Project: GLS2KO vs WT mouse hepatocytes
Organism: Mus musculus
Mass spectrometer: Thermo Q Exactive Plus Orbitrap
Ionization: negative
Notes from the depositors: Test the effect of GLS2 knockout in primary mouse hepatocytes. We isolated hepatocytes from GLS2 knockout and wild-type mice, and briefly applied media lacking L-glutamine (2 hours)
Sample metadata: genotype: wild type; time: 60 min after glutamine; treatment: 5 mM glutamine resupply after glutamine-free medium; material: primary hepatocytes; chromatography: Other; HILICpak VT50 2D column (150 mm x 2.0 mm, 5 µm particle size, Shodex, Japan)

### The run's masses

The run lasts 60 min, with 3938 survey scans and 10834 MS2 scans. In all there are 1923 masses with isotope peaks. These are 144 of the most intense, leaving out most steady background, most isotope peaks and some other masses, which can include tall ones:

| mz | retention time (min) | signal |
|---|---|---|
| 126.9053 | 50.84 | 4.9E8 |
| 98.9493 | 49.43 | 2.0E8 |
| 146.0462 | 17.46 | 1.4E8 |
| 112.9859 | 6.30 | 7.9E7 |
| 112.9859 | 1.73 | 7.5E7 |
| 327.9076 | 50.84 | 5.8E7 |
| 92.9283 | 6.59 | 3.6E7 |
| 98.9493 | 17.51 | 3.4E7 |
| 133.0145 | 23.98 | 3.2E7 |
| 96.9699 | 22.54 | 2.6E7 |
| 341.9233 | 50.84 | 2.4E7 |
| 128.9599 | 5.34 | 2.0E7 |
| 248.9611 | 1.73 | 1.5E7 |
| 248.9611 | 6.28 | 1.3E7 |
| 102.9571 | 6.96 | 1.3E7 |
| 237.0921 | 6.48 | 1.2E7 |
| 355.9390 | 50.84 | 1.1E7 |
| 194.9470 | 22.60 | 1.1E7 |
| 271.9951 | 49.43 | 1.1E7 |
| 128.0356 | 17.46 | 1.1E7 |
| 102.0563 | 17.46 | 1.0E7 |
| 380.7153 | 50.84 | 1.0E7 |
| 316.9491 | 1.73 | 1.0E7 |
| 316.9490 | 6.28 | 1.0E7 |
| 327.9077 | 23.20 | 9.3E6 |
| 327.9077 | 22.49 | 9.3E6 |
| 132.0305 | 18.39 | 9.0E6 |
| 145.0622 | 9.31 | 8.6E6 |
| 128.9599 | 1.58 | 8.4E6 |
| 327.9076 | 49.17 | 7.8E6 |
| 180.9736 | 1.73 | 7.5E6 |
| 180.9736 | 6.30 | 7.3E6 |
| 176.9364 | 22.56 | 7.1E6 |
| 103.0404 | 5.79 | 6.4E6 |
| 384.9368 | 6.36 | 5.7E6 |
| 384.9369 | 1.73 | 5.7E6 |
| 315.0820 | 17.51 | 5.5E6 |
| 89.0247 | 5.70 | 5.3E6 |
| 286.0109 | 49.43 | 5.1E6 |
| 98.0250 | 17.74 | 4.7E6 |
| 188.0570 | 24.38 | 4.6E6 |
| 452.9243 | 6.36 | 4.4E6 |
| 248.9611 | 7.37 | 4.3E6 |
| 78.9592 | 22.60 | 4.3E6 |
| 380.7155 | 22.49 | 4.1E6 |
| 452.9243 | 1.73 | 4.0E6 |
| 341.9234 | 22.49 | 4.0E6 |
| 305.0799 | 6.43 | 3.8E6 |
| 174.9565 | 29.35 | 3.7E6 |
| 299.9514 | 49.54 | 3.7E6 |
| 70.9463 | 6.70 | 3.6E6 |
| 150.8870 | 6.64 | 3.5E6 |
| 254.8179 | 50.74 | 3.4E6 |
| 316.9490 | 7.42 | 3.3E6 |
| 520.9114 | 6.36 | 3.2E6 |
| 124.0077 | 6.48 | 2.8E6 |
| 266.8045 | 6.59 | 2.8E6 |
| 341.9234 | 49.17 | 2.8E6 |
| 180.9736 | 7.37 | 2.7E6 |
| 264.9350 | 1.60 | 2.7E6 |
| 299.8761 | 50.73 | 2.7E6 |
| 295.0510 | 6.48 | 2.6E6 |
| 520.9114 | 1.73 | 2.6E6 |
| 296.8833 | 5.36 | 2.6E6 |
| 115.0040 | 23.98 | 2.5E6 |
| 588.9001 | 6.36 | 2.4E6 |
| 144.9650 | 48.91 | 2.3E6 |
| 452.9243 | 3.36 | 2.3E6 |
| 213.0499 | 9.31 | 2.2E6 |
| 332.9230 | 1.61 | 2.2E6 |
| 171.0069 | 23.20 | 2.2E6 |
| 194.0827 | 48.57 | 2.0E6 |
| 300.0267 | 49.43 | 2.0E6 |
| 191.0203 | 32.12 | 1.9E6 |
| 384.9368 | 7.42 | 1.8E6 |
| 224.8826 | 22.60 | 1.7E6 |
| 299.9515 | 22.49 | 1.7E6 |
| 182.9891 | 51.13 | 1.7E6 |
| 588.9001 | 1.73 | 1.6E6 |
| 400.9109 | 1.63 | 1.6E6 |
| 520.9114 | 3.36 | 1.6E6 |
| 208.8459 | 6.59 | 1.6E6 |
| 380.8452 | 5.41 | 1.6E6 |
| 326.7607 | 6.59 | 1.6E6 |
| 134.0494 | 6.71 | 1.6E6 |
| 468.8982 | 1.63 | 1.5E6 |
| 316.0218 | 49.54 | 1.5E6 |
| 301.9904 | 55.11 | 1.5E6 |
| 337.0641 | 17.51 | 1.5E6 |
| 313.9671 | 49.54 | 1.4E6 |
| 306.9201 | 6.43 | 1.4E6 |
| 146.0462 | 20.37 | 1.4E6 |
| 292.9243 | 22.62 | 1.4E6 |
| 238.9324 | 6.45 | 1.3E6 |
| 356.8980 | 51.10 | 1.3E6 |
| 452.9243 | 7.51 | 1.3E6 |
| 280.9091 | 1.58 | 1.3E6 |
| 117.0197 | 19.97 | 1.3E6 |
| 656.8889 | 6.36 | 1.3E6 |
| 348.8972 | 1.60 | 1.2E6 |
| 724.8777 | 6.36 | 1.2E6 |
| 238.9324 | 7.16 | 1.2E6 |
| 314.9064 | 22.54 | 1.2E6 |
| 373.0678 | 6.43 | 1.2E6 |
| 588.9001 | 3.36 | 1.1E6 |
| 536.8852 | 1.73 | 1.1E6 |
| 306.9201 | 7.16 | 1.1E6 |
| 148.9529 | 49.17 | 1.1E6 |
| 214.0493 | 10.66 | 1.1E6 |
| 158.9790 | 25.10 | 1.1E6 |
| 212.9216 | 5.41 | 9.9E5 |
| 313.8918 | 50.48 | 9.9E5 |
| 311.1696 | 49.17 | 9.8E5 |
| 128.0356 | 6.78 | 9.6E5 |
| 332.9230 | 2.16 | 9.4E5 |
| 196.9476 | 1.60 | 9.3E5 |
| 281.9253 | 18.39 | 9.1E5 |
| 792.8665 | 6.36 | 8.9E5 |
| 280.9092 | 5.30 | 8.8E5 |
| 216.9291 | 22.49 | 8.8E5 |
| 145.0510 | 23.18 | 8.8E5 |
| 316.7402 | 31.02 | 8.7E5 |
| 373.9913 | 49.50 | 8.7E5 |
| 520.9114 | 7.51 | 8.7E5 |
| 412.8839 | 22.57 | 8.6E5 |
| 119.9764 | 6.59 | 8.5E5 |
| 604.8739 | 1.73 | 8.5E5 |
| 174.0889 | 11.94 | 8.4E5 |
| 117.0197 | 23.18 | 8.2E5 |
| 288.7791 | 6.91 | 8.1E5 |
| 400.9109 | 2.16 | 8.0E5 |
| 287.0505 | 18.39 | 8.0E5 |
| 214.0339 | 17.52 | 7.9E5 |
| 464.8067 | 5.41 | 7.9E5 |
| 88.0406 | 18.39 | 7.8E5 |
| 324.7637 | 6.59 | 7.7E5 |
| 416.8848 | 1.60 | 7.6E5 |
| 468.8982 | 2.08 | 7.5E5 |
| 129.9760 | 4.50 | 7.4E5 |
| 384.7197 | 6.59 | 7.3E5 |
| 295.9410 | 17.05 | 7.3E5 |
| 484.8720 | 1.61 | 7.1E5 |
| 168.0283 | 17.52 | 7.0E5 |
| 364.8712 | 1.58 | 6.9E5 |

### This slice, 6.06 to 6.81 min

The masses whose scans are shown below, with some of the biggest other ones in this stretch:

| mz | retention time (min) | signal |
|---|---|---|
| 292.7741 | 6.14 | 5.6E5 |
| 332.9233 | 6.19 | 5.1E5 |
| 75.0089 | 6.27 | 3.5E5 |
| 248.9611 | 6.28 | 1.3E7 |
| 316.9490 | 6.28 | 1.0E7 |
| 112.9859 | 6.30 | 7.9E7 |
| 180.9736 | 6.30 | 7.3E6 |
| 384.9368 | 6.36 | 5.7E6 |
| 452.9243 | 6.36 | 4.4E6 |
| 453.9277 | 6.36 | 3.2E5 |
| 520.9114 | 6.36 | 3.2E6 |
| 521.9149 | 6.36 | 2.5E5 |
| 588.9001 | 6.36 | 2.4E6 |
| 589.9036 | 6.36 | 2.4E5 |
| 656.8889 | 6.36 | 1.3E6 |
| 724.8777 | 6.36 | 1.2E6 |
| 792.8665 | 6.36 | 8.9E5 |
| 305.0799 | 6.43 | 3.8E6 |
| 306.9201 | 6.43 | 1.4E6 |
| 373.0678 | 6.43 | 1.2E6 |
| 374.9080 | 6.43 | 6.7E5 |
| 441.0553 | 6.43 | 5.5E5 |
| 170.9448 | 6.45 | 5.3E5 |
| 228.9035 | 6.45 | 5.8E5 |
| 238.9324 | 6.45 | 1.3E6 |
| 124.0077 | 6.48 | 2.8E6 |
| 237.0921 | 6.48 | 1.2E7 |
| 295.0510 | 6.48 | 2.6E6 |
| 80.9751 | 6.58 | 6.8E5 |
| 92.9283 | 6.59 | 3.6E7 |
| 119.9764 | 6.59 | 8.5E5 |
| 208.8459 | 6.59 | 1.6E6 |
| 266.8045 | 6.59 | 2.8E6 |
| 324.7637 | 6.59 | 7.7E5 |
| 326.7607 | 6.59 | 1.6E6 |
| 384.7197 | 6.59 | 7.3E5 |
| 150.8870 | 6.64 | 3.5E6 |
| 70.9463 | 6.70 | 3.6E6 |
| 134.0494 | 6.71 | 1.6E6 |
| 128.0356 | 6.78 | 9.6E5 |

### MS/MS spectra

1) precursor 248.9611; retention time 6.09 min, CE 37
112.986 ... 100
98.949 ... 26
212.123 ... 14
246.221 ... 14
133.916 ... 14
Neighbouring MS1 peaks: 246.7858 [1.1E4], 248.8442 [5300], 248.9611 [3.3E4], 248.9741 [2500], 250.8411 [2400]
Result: Likely inorganic or metal-containing ion.

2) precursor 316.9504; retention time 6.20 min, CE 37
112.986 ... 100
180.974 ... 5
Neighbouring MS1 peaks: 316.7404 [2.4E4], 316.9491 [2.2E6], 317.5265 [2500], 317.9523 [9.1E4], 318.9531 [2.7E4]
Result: Reads as salt cluster ion (C5HO6F6Na2-).

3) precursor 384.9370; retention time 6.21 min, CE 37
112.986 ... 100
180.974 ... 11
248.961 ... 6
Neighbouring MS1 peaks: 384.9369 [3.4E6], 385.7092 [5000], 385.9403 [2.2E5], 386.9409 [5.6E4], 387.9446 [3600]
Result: Reads as salt cluster ion (C6O6F9Na2-).

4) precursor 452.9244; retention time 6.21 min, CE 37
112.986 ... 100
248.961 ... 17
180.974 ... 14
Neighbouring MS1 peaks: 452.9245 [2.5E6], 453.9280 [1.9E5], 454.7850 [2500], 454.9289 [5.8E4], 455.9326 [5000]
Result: Likely inorganic or metal-containing ion.

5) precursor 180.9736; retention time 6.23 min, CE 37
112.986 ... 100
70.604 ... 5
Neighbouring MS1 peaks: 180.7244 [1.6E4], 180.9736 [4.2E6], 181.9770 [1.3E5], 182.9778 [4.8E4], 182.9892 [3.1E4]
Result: C3HF3NaO4-; most likely C2HF3O2 as [M-H+HCOONa]-. No structure assigned. Another ion of the same compound would help confirm this.
Fragment ions: 112.986: C2F3O2-

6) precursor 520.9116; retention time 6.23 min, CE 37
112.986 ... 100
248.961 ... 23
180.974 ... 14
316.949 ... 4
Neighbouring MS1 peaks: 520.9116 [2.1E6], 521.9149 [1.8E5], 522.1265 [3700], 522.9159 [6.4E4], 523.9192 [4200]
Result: Likely inorganic or metal-containing ion.

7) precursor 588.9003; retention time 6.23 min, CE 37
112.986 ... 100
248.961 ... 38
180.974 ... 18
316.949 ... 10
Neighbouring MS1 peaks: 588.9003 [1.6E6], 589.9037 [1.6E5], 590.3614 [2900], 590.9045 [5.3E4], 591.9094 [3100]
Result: Likely inorganic or metal-containing ion.

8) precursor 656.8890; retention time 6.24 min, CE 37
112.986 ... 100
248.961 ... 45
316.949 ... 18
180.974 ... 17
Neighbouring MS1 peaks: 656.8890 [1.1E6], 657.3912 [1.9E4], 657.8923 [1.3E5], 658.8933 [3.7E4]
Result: Likely inorganic or metal-containing ion.

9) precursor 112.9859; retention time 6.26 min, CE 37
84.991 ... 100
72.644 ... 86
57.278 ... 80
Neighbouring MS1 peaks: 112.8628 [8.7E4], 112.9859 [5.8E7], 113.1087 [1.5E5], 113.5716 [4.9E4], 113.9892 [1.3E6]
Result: Comes out with scan 5, and together they fit one molecule, C2HF3O2, as [M-H+HCOONa]- there and [M-H]- here. The ion is then C2F3O2-.

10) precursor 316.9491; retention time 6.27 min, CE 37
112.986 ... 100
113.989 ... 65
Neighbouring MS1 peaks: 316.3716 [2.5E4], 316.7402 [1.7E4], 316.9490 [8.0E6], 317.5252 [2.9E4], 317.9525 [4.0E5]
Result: Likely inorganic or metal-containing ion.

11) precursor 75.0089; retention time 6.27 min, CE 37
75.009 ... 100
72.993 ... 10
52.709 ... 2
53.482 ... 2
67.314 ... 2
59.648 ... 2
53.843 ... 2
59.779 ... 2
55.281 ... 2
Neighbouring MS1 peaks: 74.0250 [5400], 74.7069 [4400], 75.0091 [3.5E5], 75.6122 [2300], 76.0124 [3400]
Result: Ion formula C2H3O3-; adduct and structure open. A better scan would help confirm this.

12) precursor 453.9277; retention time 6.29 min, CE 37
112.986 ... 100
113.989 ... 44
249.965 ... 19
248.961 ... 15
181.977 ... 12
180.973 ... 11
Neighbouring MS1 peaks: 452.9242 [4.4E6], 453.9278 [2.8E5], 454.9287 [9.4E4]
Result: Likely inorganic or metal-containing ion.

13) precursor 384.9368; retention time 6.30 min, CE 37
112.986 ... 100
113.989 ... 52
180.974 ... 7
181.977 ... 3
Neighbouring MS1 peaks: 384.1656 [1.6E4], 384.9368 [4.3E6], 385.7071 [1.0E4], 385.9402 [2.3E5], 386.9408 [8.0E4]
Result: Likely inorganic or metal-containing ion.

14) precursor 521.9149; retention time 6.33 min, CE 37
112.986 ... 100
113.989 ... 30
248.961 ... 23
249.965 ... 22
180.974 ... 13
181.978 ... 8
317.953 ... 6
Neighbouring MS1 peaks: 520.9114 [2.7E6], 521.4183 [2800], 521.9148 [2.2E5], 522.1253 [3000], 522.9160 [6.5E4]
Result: Likely inorganic or metal-containing ion.

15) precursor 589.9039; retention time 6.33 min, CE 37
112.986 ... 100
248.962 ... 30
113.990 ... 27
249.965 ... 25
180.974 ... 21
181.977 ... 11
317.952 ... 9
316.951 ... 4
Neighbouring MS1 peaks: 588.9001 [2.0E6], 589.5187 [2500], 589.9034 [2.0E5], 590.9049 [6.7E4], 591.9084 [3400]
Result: Likely inorganic or metal-containing ion.

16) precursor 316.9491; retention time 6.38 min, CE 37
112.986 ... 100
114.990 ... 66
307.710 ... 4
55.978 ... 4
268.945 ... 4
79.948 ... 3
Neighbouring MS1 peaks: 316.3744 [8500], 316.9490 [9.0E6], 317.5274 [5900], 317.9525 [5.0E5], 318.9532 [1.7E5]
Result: Likely inorganic or metal-containing ion.

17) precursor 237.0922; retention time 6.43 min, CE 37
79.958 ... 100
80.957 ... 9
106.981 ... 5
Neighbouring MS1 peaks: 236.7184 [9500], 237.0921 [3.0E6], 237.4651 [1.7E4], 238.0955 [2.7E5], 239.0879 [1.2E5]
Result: C8H18N2O4S, seen as [M-H]-; assigned to 4-(2-Hydroxyethyl)-1-piperazineethanesulfonic acid, O=S(=O)(O)CCN1CCN(CCO)CC1. Likely class: Diazinanes.
Chance of each structure for C8H18N2O4S [M-H]-: 4-(2-Hydroxyethyl)-1-piperazineethanesulfonic acid, O=S(=O)(O)CCN1CCN(CCO)CC1 (0.94); something else (0.06)
Fragment ions: 106.981: C2H3O3S-

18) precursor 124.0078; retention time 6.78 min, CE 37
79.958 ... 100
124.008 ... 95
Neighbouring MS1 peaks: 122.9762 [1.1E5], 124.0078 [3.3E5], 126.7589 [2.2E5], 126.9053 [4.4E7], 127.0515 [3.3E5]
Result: C2H6NO3S-; most likely C2H7NO3S as [M-H]-. No structure assigned.
Chance of each structure for C2H7NO3S [M-H]-: Taurine, NCCS(=O)(=O)O (0.30); something else (0.70)

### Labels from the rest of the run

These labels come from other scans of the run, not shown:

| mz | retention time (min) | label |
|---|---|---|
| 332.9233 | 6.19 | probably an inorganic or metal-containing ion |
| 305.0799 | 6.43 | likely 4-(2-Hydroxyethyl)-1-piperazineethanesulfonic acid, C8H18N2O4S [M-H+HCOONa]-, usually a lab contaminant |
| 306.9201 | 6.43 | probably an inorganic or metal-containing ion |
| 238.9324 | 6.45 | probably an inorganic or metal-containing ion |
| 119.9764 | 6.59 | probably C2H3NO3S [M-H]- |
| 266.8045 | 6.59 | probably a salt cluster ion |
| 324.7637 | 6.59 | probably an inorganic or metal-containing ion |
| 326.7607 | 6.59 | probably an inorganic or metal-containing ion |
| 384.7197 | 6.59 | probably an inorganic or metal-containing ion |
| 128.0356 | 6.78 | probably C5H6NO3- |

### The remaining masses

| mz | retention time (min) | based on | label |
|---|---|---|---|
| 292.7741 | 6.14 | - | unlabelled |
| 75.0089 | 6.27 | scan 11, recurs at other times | probably C2H3O3- (perhaps background, or a peak's tail) |
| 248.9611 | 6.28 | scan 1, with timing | probably [2M+Na-2H]- of the molecule that gives 180.9736 (C2HF3O2) |
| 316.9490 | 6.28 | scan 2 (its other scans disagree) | probably a salt cluster ion |
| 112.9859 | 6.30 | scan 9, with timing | probably [M-H]- of the molecule that gives 180.9736 (C2HF3O2) |
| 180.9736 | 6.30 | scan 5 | probably C2HF3O2 [M-H+HCOONa]- |
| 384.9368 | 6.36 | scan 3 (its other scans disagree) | probably a salt cluster ion |
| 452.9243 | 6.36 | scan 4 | probably an inorganic or metal-containing ion |
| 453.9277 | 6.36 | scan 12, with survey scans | probably an isotope peak of 452.9243 |
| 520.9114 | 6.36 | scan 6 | probably an inorganic or metal-containing ion |
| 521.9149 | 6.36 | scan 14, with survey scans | probably an isotope peak of 520.9114 |
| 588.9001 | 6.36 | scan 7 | probably an inorganic or metal-containing ion |
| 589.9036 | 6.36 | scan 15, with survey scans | probably an isotope peak of 588.9001 |
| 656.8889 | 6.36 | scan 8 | probably an inorganic or metal-containing ion |
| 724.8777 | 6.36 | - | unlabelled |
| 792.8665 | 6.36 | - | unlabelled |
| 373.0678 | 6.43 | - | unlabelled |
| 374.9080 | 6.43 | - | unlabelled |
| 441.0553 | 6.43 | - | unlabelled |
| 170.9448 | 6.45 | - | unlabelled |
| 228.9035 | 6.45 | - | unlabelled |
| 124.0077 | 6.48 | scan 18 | probably C2H7NO3S [M-H]- |
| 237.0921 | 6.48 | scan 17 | 4-(2-Hydroxyethyl)-1-piperazineethanesulfonic acid, C8H18N2O4S [M-H]-, usually a lab contaminant |
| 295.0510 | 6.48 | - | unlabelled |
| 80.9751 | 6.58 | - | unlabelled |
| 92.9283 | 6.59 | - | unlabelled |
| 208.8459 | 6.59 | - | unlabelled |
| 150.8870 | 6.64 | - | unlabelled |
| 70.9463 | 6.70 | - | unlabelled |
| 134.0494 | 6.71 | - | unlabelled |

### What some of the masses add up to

- At 6.30 min, 3 masses probably come from one molecule, C2HF3O2: 180.9736 [M-H+HCOONa]-, 112.9859 [M-H]- and 248.9611 [2M+Na-2H]-.